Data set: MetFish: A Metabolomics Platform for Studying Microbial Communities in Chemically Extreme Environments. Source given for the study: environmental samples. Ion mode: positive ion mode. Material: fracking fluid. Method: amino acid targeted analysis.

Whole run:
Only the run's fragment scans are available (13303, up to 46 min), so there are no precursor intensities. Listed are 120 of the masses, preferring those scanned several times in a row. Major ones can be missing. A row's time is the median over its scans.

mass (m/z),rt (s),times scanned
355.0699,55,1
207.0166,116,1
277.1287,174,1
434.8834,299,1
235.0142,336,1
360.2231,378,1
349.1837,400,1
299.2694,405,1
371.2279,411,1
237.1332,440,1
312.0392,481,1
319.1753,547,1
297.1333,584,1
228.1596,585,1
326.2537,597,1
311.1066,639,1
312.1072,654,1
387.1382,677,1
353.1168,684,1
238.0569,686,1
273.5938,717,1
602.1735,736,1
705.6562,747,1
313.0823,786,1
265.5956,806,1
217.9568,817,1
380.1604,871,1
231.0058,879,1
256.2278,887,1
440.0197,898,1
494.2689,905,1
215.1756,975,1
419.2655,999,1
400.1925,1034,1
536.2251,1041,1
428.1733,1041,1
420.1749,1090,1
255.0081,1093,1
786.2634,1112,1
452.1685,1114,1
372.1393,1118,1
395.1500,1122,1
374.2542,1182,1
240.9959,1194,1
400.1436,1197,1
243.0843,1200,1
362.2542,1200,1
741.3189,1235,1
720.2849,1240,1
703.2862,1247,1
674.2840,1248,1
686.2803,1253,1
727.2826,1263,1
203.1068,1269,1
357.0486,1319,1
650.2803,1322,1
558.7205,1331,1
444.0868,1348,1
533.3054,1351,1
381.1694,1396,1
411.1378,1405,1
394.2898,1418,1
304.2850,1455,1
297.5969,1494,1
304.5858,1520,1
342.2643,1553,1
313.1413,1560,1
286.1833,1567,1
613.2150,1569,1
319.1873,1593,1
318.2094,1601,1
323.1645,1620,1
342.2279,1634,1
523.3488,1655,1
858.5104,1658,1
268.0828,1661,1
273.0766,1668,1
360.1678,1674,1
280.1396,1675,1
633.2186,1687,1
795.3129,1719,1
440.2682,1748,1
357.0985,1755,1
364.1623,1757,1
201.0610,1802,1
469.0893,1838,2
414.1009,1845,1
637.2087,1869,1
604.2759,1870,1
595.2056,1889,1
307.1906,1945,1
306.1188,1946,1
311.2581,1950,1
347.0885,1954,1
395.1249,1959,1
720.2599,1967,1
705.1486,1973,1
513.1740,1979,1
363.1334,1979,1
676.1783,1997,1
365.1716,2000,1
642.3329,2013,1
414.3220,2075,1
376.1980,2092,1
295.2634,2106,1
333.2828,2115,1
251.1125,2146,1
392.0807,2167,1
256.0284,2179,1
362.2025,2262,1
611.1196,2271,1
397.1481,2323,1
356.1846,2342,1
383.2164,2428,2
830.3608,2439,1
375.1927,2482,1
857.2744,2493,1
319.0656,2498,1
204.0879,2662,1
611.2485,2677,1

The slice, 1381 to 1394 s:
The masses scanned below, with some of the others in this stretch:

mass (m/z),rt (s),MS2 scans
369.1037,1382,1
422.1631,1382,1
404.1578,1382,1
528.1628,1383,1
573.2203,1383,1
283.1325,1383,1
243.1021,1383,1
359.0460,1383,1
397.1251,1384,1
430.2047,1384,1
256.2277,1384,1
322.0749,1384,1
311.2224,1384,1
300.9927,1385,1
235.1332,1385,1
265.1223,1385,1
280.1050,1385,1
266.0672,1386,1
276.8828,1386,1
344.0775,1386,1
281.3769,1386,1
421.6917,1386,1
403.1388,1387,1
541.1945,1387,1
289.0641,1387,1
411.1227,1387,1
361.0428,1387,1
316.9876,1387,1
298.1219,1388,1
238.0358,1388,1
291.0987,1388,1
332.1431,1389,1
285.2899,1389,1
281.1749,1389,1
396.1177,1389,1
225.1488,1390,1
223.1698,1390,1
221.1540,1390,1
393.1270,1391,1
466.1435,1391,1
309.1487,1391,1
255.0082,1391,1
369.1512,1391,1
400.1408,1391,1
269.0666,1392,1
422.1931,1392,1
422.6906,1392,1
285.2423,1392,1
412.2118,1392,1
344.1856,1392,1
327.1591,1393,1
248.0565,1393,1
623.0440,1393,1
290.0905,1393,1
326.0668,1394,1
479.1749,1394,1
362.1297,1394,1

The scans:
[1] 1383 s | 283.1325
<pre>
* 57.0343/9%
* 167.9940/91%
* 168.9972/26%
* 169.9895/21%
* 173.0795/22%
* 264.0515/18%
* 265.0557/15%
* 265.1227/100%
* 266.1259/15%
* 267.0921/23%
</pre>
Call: Neutral losses: H2O to 265.1227. By mass alone: 57.0343 C3H5O+.

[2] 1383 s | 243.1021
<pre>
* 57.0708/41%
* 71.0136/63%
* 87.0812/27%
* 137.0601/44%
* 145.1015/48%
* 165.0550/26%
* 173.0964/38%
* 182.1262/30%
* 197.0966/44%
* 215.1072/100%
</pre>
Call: Ion formula C15H15O3+; adduct and structure open.
Annotated peaks: 215.1072 C14H15O2+ (loss of CO) | 197.0966 C14H13O+ (loss of CH2O2) | 173.0964 C12H13O+ (loss of C3H2O2) | 165.0550 C9H9O3+ (loss of C6H6) | 145.1015 C11H13+ (loss of C4H2O3) | 137.0601 C8H9O2+ | 71.0136 C3H3O2+ | 57.0708 C4H9+

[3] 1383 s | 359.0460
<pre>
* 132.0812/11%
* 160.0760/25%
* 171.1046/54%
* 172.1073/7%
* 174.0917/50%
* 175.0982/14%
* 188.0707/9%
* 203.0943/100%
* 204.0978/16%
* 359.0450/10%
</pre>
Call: By mass alone: 132.0812 C9H10N+. Ranked ion formulas (unconfirmed): C17H13Cl2N4O+, score 0.14.

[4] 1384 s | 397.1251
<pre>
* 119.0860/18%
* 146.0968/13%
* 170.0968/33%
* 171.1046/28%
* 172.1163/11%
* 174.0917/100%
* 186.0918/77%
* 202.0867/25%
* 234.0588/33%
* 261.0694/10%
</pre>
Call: Likely formula C18H24N2O4S2 ([M+H]+, ion C18H25N2O4S2+).
Annotated peaks: 234.0588 C12H12NO2S+ | 202.0867 C12H12NO2+ | 186.0918 C12H12NO+ | 172.1163 C9H18NS+ | 146.0968 C10H12N+ | 119.0860 C9H11+
Structure candidates for C18H24N2O4S2 [M+H]+, most likely first: COC(=O)C(CCSC)NS(=O)(=O)c1cccc2c(N(C)C)cccc12 (in silico): 17% | other: 83%

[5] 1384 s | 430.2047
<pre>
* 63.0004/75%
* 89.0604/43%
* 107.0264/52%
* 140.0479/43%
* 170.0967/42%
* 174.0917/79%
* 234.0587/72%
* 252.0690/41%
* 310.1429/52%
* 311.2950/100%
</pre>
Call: By mass alone: 89.0604 C4H9O2+. Commonly read as 89.0604 (polyethylene glycol unit), though other structures fit.

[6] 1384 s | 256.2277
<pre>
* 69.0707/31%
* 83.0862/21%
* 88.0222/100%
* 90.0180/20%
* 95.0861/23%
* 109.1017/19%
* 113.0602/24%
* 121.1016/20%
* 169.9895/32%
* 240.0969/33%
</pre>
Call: Likely formula C15H26O2 ([M+NH4]+, ion C15H30NO2+).
Annotated peaks: 121.1016 C9H13+ | 113.0602 C6H9O2+ | 109.1017 C8H13+ | 95.0861 C7H11+ | 83.0862 C6H11+ | 69.0707 C5H9+

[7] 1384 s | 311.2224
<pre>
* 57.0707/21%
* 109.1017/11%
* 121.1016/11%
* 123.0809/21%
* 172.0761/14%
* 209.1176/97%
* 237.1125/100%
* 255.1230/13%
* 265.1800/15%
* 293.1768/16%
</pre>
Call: By mass alone: 123.0809 C8H11O+, 121.1016 C9H13+, 109.1017 C8H13+, 57.0707 C4H9+.

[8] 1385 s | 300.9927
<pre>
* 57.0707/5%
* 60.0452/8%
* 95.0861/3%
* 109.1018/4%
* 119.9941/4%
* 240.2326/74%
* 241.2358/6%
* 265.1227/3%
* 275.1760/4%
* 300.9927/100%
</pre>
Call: By mass alone: 60.0452 C2H6NO+, 57.0707 C4H9+.

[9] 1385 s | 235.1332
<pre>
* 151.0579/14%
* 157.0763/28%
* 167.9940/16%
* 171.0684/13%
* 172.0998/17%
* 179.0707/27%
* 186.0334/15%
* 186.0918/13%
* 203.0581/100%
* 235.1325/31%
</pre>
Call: Tentative composition C14H19O3+. Much of the strong signal is not assigned to this ion.

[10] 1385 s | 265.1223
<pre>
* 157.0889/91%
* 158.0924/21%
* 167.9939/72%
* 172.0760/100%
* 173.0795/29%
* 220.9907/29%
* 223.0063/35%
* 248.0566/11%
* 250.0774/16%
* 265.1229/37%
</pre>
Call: Not annotated.

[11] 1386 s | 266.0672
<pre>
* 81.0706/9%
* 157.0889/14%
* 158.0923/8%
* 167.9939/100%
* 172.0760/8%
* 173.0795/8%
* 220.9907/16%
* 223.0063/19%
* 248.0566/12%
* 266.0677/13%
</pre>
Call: [M+H]+ of C13H15NOS2; a weak lead is 2-(1,3-benzothiazol-2-ylsulfanyl)cyclohexan-1-ol, OC1CCCCC1Sc1nc2ccccc2s1 or something close to it.
Annotated peaks: 266.0677 precursor | 248.0566 C13H14NS2+ (loss of H2O) | 172.0760 C11H10NO+ (loss of C2H6S2) | 167.9939 C7H6NS2+ (loss of C6H10O) | 157.0889 C11H11N+• | 81.0706 C6H9+
Structure candidates for C13H15NOS2 [M+H]+, most likely first: 2-(1,3-benzothiazol-2-ylsulfanyl)cyclohexan-1-ol, OC1CCCCC1Sc1nc2ccccc2s1: 42% | other: 58%

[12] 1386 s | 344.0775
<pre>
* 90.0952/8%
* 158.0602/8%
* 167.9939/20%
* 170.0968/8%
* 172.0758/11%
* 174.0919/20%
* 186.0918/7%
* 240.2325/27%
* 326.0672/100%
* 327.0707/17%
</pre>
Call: Neutral losses: H2O to 326.0672. Ranked ion formulas (unconfirmed): C17H14NO7+, score 0.78; C18H18NO2S2+, score 0.21. Top candidate: [M+H]+ of C17H13NO7. If C17H14NO7+: fragments: 326.0672 C17H12NO6+, 172.0758 C11H10NO+, 158.0602 C10H8NO+.

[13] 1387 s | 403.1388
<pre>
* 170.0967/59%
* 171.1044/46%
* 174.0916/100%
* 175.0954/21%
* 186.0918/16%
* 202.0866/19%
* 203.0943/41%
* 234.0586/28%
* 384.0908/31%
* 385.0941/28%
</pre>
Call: Unassigned.

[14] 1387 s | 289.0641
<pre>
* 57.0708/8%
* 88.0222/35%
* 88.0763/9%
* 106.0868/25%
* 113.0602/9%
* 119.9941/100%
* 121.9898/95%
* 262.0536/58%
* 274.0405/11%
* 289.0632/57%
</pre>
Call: Neutral losses: HCN to 262.0536. By mass alone: 106.0868 C4H12NO2+, 88.0763 C4H10NO+, 57.0708 C4H9+.

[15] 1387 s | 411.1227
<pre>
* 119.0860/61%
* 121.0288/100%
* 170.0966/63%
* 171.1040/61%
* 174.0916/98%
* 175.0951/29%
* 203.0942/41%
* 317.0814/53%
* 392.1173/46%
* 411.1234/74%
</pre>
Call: By mass alone: 119.0860 C9H11+.

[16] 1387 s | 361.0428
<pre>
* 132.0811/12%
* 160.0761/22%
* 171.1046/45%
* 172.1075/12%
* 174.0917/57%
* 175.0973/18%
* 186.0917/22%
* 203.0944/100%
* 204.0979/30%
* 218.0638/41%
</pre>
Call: Ranked ion formulas (unconfirmed): C15H13N4O3S2+, score 0.51. Top candidate: [M+H]+ of C15H12N4O3S2. If C15H13N4O3S2+: assigned product ions: 218.0638 C12H12NOS+, 186.0917 C12H12NO+, 160.0761 C10H10NO+, 132.0811 C9H10N+.

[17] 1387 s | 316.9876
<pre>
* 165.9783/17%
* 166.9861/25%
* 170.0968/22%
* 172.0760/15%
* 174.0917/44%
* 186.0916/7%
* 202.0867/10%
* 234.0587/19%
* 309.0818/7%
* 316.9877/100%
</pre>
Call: Not annotated.

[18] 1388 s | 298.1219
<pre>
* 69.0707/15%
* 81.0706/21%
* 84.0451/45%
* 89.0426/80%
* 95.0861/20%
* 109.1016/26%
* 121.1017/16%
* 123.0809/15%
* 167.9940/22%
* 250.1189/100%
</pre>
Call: Neutral losses: CH4S to 250.1189. By mass alone: 123.0809 C8H11O+, 121.1017 C9H13+, 109.1016 C8H13+, 95.0861 C7H11+, 84.0451 C4H6NO+, 81.0706 C6H9+, 69.0707 C5H9+. Commonly read as 84.0451 (glutamate or glutamine fragment), though other structures fit. Ranked ion formulas (unconfirmed): C13H20N3O3S+, score 0.31.

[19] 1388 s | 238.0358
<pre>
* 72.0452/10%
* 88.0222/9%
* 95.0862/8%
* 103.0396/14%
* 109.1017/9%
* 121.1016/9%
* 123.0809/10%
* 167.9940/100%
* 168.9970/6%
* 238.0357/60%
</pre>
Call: Ranked ion formulas (unconfirmed): C11H12NOS2+, score 0.71. Top candidate: [M+H]+ of C11H11NOS2. If C11H12NOS2+: fragments: 167.9940 C7H6NS2+, 88.0222 C3H6NS+, 72.0452 C3H6NO+.

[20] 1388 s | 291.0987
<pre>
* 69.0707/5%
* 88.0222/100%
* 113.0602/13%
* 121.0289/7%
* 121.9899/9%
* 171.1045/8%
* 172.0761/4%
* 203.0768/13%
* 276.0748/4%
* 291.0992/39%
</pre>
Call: By mass alone: 113.0602 C6H9O2+. Ranked ion formulas (unconfirmed): C15H19N2S2+, score 0.25.

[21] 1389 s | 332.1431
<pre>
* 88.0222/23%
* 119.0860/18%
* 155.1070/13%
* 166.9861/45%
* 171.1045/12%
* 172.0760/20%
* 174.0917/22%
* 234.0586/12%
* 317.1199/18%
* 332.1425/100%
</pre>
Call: Likely formula C17H21N3O2S ([M+H]+, ion C17H22N3O2S+). This scan alone may not settle the call.
Annotated peaks: 332.1425 precursor | 317.1199 C16H19N3O2S+• | 234.0586 C12H12NO2S+ (loss of C5H10N2) | 172.0760 C11H10NO+ | 155.1070 C9H15O2+ | 119.0860 C9H11+ | 88.0222 C3H6NS+

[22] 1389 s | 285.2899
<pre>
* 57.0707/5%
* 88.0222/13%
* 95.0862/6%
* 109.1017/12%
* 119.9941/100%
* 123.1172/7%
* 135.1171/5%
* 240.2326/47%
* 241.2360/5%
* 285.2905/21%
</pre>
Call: Neutral losses: C2H7N to 240.2326. By mass alone: 57.0707 C4H9+.

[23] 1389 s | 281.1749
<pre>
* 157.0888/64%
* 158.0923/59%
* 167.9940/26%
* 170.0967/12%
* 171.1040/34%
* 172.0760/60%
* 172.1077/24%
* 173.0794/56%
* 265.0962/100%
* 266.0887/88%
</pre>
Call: Ion formula C16H25O4+; adduct and structure open. This scan alone may not settle the call.

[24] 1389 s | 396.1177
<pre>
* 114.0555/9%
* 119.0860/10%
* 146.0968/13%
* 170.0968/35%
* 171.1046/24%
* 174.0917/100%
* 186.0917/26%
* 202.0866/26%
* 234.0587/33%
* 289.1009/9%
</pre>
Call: By mass alone: 146.0968 C10H12N+, 119.0860 C9H11+, 114.0555 C5H8NO2+.

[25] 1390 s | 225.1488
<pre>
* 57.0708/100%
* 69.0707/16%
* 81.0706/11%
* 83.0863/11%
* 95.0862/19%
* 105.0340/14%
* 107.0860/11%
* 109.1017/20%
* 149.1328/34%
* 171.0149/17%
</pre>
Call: Likely formula C13H20O3 ([M+H]+, ion C13H21O3+).
Annotated peaks: 149.1328 C11H17+ (loss of C2H4O3) | 109.1017 C8H13+ | 107.0860 C8H11+ | 105.0340 C7H5O+ | 95.0862 C7H11+ | 83.0863 C6H11+ | 81.0706 C6H9+ | 69.0707 C5H9+ | 57.0708 C4H9+

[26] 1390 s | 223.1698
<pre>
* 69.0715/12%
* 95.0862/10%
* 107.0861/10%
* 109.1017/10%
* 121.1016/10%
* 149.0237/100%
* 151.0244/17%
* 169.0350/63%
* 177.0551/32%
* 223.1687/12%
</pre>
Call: Tentative composition C14H23O2+. Much of the strong signal is not assigned to this ion.

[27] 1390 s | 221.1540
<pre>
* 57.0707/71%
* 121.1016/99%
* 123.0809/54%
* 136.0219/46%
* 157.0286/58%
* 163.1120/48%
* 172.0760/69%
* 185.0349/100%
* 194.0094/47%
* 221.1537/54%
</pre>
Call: Ion formula C14H21O2+; adduct and structure open.
Annotated peaks: 221.1537 precursor | 163.1120 C11H15O+ (loss of C3H6O) | 123.0809 C8H11O+ (loss of C6H10O) | 121.1016 C9H13+ | 57.0707 C4H9+

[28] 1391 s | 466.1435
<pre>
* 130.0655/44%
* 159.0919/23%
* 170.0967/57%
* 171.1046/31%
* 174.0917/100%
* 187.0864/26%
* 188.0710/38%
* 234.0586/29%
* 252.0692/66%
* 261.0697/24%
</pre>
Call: By mass alone: 159.0919 C10H11N2+, 130.0655 C9H8N+. Commonly read as 159.0919 (tryptophan immonium), 130.0655 (indole methylene), though other structures fit.

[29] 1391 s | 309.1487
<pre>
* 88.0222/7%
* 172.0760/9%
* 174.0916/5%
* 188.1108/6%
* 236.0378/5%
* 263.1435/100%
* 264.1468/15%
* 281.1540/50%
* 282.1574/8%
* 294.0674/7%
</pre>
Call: Tentative composition C20H21O3+.
Annotated peaks: 281.1540 C19H21O2+ (loss of CO) | 263.1435 C19H19O+ (loss of CH2O2)

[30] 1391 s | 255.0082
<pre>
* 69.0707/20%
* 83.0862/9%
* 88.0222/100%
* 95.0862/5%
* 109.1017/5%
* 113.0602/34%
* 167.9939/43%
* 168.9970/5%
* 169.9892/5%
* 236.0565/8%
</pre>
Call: Likely formula C10H10N2S3 ([M+H]+, ion C10H11N2S3+).
Annotated peaks: 167.9939 C7H6NS2+ (loss of C3H5NS) | 88.0222 C3H6NS+
Structure candidates for C10H10N2S3 [M+H]+, most likely first: 1,3-benzothiazol-2-yl N,N-dimethylcarbamodithioate, CN(C)C(=S)Sc1nc2ccccc2s1: 26% | c1ccc2sc(SC3NCCS3)nc2c1 (in silico): 3% | other: 71%

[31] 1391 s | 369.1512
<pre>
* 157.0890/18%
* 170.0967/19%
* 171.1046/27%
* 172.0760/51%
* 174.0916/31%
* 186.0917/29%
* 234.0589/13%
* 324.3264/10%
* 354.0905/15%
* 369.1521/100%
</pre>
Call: No confident match or formula.

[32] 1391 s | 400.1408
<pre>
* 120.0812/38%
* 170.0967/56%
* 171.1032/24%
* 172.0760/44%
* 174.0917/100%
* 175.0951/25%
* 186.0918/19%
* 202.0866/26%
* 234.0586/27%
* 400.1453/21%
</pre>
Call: By mass alone: 120.0812 C8H10N+. Commonly read as 120.0812 (phenylalanine immonium), though other structures fit. Ranked ion formulas (unconfirmed): C16H27NNaO7S+, score 0.13.

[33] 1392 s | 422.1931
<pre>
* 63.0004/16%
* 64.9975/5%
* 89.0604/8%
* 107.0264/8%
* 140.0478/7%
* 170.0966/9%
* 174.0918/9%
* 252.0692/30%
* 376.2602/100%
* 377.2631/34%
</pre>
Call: By mass alone: 89.0604 C4H9O2+.

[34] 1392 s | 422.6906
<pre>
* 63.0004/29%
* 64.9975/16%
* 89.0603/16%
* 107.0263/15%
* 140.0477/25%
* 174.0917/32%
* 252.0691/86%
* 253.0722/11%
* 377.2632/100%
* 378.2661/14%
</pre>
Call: By mass alone: 89.0603 C4H9O2+. Commonly read as 89.0603 (polyethylene glycol unit), though other structures fit.

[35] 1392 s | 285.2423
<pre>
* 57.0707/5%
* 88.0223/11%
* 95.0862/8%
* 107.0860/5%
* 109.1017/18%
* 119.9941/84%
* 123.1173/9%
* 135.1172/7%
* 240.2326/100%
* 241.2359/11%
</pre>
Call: Tentative composition C17H33O3+. Much of the strong signal is not assigned to this ion.

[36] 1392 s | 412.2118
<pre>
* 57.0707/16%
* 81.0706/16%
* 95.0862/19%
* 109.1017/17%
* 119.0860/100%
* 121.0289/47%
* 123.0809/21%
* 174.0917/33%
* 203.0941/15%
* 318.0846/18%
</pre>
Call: By mass alone: 123.0809 C8H11O+, 119.0860 C9H11+, 109.1017 C8H13+, 95.0862 C7H11+, 81.0706 C6H9+, 57.0707 C4H9+.

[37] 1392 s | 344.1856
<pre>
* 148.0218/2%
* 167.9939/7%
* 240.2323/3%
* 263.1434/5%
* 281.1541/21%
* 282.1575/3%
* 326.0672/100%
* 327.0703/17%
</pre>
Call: Tentative composition C20H26NO4+. This ion alone may not settle the call. Much of the strong signal is not assigned to this ion.

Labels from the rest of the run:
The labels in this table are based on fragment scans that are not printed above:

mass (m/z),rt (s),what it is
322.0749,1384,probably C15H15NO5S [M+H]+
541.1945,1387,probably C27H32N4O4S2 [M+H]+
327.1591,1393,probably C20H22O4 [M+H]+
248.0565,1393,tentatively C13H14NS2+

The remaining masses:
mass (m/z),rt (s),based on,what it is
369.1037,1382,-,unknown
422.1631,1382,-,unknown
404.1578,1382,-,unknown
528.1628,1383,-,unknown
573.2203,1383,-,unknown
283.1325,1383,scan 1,unknown
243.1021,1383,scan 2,C15H15O3+
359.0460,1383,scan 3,unknown
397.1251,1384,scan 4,probably C18H24N2O4S2 [M+H]+
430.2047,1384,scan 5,unknown
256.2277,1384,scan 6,probably C15H26O2 [M+NH4]+
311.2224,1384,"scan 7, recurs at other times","unknown (perhaps background, or a peak's tail)"
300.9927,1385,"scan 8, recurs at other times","unknown (perhaps background, or a peak's tail)"
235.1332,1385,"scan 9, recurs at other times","tentatively C14H19O3+ (the spectrum may be mixed) (perhaps background, or a peak's tail)"
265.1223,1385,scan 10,unknown
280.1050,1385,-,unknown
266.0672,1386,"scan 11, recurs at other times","tentatively 2-(1,3-benzothiazol-2-ylsulfanyl)cyclohexan-1-ol or an isomer, C13H15NOS2 [M+H]+, usually a lab contaminant (perhaps background, or a peak's tail)"
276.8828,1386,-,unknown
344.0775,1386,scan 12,unknown
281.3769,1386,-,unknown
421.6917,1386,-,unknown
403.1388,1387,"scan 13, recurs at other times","unknown (perhaps background, or a peak's tail)"
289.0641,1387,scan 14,unknown
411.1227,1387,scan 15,unknown
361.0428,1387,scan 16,unknown
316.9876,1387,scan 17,unknown
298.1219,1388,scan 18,unknown
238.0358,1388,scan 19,unknown
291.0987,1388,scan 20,unknown
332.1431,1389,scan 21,probably C17H21N3O2S [M+H]+
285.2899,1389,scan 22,unknown
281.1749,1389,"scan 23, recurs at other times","probably C16H25O4+ (perhaps background, or a peak's tail)"
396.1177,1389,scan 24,unknown
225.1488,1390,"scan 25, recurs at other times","probably C13H20O3 [M+H]+ (perhaps background, or a peak's tail)"
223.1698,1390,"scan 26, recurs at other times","tentatively C14H23O2+ (the spectrum may be mixed) (perhaps background, or a peak's tail)"
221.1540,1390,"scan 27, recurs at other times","C14H21O2+ (perhaps background, or a peak's tail)"
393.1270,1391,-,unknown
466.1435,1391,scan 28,unknown
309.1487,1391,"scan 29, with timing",probably [M+H-H2O]+ of the molecule that gives 327.1591 (C20H22O4)
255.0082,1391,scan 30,probably C10H10N2S3 [M+H]+
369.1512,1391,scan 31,unknown
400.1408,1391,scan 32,unknown
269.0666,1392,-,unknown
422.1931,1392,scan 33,unknown
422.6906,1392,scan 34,unknown
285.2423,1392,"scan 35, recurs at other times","tentatively C17H33O3+ (the spectrum may be mixed) (perhaps background, or a peak's tail)"
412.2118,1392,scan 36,unknown
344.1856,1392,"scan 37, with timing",probably [M+NH4]+ of the molecule that gives 327.1591 (C20H22O4)
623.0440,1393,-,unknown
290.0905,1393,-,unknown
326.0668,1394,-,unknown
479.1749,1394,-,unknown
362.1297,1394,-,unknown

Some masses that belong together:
- At 1393 s, 3 masses probably come from one molecule, C20H22O4: 327.1591 [M+H]+, 344.1856 [M+NH4]+ and 309.1487 [M+H-H2O]+.